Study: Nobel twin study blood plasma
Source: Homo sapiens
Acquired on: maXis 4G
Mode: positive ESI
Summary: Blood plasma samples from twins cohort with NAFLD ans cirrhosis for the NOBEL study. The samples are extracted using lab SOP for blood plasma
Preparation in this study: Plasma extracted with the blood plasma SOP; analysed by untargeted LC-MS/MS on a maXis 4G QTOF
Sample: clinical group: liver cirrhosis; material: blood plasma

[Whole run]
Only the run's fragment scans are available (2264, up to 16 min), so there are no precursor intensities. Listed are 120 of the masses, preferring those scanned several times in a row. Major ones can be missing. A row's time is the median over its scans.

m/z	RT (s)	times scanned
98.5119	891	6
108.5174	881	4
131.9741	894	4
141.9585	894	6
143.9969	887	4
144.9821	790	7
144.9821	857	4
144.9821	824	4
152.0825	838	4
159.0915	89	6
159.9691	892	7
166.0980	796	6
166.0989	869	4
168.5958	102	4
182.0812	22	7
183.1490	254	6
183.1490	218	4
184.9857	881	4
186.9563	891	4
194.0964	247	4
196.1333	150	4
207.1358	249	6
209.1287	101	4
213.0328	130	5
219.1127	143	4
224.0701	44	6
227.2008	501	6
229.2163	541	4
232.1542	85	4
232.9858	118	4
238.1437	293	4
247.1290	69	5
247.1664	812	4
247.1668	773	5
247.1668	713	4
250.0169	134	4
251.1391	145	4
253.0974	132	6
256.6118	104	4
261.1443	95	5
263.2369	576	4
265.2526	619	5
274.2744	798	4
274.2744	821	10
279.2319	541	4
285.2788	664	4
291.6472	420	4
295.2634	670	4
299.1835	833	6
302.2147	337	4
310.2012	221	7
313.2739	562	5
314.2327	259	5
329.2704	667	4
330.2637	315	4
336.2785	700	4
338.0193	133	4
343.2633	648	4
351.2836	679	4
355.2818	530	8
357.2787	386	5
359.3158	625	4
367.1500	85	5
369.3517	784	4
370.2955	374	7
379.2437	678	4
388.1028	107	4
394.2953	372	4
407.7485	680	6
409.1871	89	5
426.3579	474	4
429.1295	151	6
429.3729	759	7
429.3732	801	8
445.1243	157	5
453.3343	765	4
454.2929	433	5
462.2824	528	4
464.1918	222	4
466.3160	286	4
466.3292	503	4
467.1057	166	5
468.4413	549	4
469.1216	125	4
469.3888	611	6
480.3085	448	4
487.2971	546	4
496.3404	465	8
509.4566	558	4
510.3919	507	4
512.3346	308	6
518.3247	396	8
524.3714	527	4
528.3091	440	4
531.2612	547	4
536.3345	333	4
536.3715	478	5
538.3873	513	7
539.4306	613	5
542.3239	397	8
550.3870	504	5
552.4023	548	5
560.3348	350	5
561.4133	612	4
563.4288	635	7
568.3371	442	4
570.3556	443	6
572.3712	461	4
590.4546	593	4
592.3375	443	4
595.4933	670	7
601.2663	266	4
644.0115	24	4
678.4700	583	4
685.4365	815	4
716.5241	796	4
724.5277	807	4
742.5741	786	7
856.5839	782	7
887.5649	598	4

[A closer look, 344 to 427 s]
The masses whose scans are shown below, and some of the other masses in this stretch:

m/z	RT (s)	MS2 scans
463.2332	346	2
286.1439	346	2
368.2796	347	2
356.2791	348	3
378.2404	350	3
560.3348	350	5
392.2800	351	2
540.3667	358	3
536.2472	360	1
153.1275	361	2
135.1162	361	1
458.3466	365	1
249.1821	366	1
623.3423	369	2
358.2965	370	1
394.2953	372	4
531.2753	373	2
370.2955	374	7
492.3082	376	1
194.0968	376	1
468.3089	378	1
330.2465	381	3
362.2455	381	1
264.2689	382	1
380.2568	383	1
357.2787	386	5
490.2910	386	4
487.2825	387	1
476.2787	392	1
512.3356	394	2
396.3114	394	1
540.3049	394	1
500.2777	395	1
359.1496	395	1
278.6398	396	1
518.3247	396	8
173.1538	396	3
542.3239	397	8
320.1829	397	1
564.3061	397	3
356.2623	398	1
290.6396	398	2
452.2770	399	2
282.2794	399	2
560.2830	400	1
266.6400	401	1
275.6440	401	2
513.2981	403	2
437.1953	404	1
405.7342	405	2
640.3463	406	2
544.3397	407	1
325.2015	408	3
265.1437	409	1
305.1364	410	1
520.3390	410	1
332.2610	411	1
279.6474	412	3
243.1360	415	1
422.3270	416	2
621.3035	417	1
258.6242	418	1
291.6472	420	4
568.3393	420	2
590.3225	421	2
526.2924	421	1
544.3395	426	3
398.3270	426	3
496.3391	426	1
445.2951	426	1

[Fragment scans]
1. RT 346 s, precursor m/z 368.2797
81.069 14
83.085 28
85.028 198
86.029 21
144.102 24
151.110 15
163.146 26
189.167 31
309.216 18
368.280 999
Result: Ion formula C21H38NO4+; adduct and structure open. Estimated probability 0.96. Likely class: Fatty Acyls.
Annotated peaks: m/z 368.280 precursor; m/z 144.102 C7H14NO2+; m/z 85.028 C4H5O2+; m/z 83.085 C6H11+; m/z 81.069 C6H9+

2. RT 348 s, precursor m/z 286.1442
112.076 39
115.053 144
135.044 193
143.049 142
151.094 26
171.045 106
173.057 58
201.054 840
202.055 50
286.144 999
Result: [M+H]+, C17H19NO3, C(=CC=Cc1ccc2c(c1)OCO2)C(=O)N1CCCCC1, Piperine [level 2]. Class: Alkaloids and derivatives.
Annotated peaks: m/z 286.144 precursor; m/z 201.054 C12H9O3+ (piece *C(=O)C=CC=Cc1ccc2c(c1)OCO2); m/z 143.049 C10H7O+; m/z 135.044 C8H7O2+; m/z 112.076 C6H10NO+ (piece *C(=O)N1CCCCC1)

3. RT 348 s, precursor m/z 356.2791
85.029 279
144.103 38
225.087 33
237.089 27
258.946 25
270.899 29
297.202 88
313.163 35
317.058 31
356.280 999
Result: A weak lead: CAR 13:1, C20H37NO4, [M+H]+. Estimated probability 0.58.
Annotated peaks: m/z 356.280 precursor; m/z 144.103 C7H14NO2+; m/z 85.029 C4H5O2+

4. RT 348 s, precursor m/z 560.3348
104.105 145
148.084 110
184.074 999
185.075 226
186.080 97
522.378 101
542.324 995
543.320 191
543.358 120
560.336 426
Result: A weak lead: PC 20:3, C28H50NO8P, [M+H]+. Estimated probability 0.64.
Annotated peaks: m/z 560.336 precursor; m/z 542.324 C28H49NO7P+; m/z 184.074 C5H15NO4P+

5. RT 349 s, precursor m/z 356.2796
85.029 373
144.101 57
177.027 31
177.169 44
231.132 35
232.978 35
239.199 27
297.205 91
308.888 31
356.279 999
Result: Lipid: CAR 13:1 (C20H37NO4, [M+H]+).
Annotated peaks: m/z 356.279 precursor; m/z 297.205 C17H29O4+; m/z 144.101 C7H14NO2+; m/z 85.029 C4H5O2+

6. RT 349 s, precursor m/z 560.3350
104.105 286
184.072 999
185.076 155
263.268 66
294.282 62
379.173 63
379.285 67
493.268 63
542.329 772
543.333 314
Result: A weak lead: PC 20:3, C28H50NO8P, [M+H]+. Estimated probability 0.69.
Annotated peaks: m/z 493.268 C27H42O6P+; m/z 379.285 C23H39O4+; m/z 184.072 C5H15NO4P+

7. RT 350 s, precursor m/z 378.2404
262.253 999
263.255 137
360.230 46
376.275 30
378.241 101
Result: Ion formula C18H37NO5P+; adduct and structure open.

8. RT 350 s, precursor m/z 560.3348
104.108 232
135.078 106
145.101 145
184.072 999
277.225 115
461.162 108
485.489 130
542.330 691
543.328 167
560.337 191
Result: Probably PC 20:3, C28H50NO8P, as [M+H]+.

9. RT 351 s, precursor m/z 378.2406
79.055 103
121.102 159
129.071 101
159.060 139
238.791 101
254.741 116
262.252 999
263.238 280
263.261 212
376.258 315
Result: Best ion formula, uncertain: C18H37NO5P+.

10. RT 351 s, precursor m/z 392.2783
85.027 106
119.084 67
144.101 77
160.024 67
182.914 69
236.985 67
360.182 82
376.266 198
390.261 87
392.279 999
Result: Best ion formula, uncertain: C23H38NO4+. This scan alone may not settle the call.

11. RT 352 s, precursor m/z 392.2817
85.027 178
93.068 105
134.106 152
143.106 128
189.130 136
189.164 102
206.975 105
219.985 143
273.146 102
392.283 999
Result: No confident match or formula.

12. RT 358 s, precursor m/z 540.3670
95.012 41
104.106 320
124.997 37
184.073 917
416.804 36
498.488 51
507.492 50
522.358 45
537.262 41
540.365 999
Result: A weak lead: LPC 18:0;O, C26H54NO8P, [M+H]+. This scan alone may not settle the call. Estimated probability 0.78.
Annotated peaks: m/z 540.365 precursor; m/z 184.073 C5H15NO4P+; m/z 104.106 C5H14NO+; m/z 95.012 C5H3O2+

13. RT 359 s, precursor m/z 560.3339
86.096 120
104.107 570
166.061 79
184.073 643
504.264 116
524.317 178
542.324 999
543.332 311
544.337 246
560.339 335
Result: Probably LPC 20:4;O, C28H50NO8P, as [M+H]+. Estimated probability 0.77.
Annotated peaks: m/z 560.339 precursor; m/z 543.332 C28H50NO7P+•; m/z 542.324 C28H49NO7P+; m/z 184.073 C5H15NO4P+; m/z 104.107 C5H14NO+; m/z 86.096 C5H12N+

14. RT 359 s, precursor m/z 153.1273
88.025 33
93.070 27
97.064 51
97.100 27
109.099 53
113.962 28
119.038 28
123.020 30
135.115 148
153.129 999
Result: Precursor loses C4H8 to 97.064. Fragments with one fitting formula: 97.100 C7H13+, 93.070 C7H9+.

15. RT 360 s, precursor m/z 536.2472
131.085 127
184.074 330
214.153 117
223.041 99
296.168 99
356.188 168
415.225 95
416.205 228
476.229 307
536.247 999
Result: Fragments with one fitting formula: 131.085 C10H11+.

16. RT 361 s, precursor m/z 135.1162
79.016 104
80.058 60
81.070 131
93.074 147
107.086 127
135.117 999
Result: Ion formula C10H15+; adduct and structure open. Possibly formed in the source.

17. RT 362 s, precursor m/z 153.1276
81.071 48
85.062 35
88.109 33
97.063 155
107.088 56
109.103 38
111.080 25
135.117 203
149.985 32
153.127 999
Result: Ion formula C10H17O+; adduct and structure open.

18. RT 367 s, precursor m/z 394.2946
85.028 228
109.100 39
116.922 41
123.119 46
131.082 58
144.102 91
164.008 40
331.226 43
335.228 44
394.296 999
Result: Best ion formula, uncertain: C23H40NO4+.

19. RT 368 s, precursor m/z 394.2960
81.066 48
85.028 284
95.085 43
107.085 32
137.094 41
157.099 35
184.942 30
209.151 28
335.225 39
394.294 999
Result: Best ion formula, uncertain: C23H40NO4+. Estimated probability 0.80.
Annotated peaks: m/z 394.294 precursor; m/z 107.085 C8H11+; m/z 95.085 C7H11+; m/z 85.028 C4H5O2+

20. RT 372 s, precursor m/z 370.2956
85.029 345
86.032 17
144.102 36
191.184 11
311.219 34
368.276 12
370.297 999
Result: Level 3: CAR 14:1 | C21H39NO4 | [M+H]+. The chain is known only by its carbons and double bonds.
Annotated peaks: m/z 370.297 precursor; m/z 144.102 C7H14NO2+; m/z 85.029 C4H5O2+

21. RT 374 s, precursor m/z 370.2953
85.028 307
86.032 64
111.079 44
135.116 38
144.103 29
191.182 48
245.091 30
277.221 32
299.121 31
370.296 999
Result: Ion formula C21H40NO4+; adduct and structure open. Estimated probability 0.99.
Annotated peaks: m/z 370.296 precursor; m/z 135.116 C10H15+; m/z 111.079 C7H11O+; m/z 85.028 C4H5O2+

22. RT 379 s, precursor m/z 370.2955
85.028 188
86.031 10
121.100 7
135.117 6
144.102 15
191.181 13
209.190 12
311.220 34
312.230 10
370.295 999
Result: [M+H]+ of CAR 14:1, C21H39NO4 (rule-based lipid annotation).
Annotated peaks: m/z 370.295 precursor; m/z 311.220 C18H31O4+; m/z 209.190 C14H25O+; m/z 144.102 C7H14NO2+; m/z 85.028 C4H5O2+

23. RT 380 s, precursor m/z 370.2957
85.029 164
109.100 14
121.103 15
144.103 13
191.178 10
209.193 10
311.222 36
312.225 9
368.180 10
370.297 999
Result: CAR 14:1, C21H39NO4, [M+H]+; acylcarnitine by its class-specific fragments.
Annotated peaks: m/z 370.297 precursor; m/z 311.222 C18H31O4+; m/z 191.178 C14H23+; m/z 144.103 C7H14NO2+; m/z 109.100 C8H13+; m/z 85.029 C4H5O2+

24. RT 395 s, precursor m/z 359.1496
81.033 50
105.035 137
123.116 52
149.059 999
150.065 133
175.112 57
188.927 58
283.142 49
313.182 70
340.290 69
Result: Likely Triethylene glycol dibenzoate, O=C(OCCOCCOCCOC(=O)c1ccccc1)c1ccccc1 (C20H22O6, [M+H]+). Estimated probability 0.80.
Possible structures for C20H22O6 [M+H]+ (probability): Triethylene glycol dibenzoate, O=C(OCCOCCOCCOC(=O)c1ccccc1)c1ccccc1 (80%); something else (20%)
Annotated peaks: m/z 175.112 C12H15O+; m/z 149.059 C9H9O2+ (piece *CCOC(=O)c1ccccc1); m/z 123.116 C9H15+; m/z 81.033 C5H5O+

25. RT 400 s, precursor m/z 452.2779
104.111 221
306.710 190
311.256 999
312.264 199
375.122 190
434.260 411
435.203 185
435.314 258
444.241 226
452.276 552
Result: Best ion formula, uncertain: C21H43NO7P+. Much of the strong signal is not assigned to this ion.

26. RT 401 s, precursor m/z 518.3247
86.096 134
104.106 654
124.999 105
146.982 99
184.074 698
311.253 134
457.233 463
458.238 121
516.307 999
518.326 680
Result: C26H49NO7P+; most likely C26H48NO7P as [M+H]+. No structure assigned.

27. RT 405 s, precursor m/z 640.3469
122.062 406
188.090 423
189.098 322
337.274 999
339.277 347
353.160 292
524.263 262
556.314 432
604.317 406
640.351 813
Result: Unassigned.

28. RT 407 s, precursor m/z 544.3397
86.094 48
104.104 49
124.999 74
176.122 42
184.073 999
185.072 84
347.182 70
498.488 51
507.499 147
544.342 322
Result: A weak lead: LPC 20:4, C28H50NO7P, [M+H]+. Estimated probability 0.69.
Annotated peaks: m/z 184.073 C5H15NO4P+; m/z 124.999 C2H6O4P+

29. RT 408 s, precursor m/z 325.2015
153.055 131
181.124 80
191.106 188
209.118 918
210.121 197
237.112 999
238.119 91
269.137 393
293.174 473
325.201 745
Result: C18H29O5+; most likely C18H28O5 as [M+H]+. No structure assigned. Estimated probability 0.80.
Annotated peaks: m/z 325.201 precursor; m/z 293.174 C17H25O4+; m/z 269.137 C14H21O5+; m/z 237.112 C13H17O4+; m/z 209.118 C12H17O3+; m/z 191.106 C12H15O2+; m/z 153.055 C8H9O3+

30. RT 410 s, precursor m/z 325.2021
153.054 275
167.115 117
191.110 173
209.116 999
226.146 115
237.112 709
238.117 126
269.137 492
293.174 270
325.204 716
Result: Precursor loses CH4O to 293.174.

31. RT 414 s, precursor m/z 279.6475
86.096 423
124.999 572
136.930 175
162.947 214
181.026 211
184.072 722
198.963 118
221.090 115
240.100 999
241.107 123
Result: Not annotated.

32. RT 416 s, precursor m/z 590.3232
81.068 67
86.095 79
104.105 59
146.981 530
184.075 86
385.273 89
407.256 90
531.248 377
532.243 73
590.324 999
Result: A weak lead: LPC 22:6, C30H50NO7P, [M+Na]+. This scan alone may not settle the call. Estimated probability 0.52.
Annotated peaks: m/z 590.324 precursor; m/z 532.243 C26H40NNaO7P+; m/z 531.248 C27H41NaO7P+; m/z 385.273 C25H37O3+; m/z 146.981 C2H5NaO4P+

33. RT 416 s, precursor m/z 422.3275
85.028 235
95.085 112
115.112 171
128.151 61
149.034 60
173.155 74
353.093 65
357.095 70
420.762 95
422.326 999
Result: Best ion formula, uncertain: C25H44NO4+. This scan alone may not settle the call.

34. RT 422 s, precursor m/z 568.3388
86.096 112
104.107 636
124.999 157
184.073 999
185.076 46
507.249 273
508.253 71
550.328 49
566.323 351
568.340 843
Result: Appears at about the same time as scan 32, and the two masses fit one molecule, C30H50NO7P, as [M+Na]+ there and [M+H]+ here. Probably LPC 22:6, C30H50NO7P, as [M+H]+. Estimated probability 0.86.
Annotated peaks: m/z 568.340 precursor; m/z 550.328 C30H49NO6P+; m/z 184.073 C5H15NO4P+; m/z 124.999 C2H6O4P+; m/z 104.107 C5H14NO+; m/z 86.096 C5H12N+

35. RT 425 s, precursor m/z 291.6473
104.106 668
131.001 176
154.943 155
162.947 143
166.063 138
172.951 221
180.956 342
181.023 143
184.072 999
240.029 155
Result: No annotation.

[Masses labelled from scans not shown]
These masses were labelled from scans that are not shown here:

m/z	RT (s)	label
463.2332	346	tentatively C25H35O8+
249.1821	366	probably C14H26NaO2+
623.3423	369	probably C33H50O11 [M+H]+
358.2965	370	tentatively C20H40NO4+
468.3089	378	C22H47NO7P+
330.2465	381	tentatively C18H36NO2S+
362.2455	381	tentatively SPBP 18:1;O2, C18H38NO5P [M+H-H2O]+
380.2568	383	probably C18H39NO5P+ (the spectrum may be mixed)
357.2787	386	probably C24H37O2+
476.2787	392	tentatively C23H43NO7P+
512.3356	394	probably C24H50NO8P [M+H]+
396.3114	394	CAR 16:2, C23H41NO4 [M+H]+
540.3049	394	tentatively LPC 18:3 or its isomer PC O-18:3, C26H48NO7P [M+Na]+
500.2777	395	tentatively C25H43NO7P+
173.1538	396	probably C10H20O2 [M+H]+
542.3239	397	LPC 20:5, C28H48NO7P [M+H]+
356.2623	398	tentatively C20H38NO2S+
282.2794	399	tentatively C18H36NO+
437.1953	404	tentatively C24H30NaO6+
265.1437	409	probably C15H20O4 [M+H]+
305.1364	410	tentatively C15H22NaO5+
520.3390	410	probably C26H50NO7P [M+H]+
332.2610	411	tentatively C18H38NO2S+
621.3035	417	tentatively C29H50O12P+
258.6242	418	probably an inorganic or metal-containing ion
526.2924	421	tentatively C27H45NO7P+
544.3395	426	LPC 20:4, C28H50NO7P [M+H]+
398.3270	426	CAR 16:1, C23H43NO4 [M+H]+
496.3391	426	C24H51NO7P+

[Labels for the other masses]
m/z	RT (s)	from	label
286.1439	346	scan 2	putatively Piperine, C17H19NO3 [M+H]+
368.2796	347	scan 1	C21H38NO4+
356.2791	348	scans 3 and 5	CAR 13:1, C20H37NO4 [M+H]+
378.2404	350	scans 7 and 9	probably C18H37NO5P+
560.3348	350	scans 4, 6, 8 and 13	likely PC 20:3, C28H50NO8P [M+H]+
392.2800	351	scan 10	tentatively C23H38NO4+
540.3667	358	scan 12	tentatively LPC 18:0;O, C26H54NO8P [M+H]+
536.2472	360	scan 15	unknown
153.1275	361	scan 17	probably C10H17O+
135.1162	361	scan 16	probably C10H15+
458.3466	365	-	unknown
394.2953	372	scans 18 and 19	tentatively C23H40NO4+
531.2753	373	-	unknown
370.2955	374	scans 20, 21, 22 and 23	CAR 14:1, C21H39NO4 [M+H]+
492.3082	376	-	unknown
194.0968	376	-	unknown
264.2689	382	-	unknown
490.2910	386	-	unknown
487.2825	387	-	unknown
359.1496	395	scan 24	likely Triethylene glycol dibenzoate, C20H22O6 [M+H]+, usually a lab contaminant
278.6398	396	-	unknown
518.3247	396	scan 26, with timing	probably [M+H]+ of the molecule that gives 540.3049 (tentatively LPC 18:3 or its isomer PC O-18:3)
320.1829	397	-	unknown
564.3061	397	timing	probably [M+Na]+ of the molecule that gives 542.3239 (LPC 20:5)
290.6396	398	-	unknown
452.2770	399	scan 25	tentatively C21H43NO7P+ (the spectrum may be mixed)
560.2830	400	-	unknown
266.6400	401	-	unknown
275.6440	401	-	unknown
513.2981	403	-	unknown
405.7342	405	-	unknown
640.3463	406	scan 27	unknown
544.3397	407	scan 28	tentatively LPC 20:4, C28H50NO7P [M+H]+
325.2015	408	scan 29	probably C18H28O5 [M+H]+
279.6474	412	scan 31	unknown
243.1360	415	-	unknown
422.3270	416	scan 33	tentatively C25H44NO4+
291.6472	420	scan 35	unknown
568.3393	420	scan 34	likely LPC 22:6, C30H50NO7P [M+H]+
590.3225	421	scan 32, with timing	probably [M+Na]+ of the molecule that gives 568.3393 (likely LPC 22:6)
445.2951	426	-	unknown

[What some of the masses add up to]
- At 394 s, 2 masses probably come from one molecule, tentatively LPC 18:3 or its isomer PC O-18:3 (C26H48NO7P): 540.3049 [M+Na]+ and 518.3247 [M+H]+.
- At 397 s, 2 masses probably come from one molecule, LPC 20:5 (C28H48NO7P): 542.3239 [M+H]+ and 564.3061 [M+Na]+.
- At 420 s, 2 masses probably come from one molecule, likely LPC 22:6 (C30H50NO7P): 568.3393 [M+H]+ and 590.3225 [M+Na]+.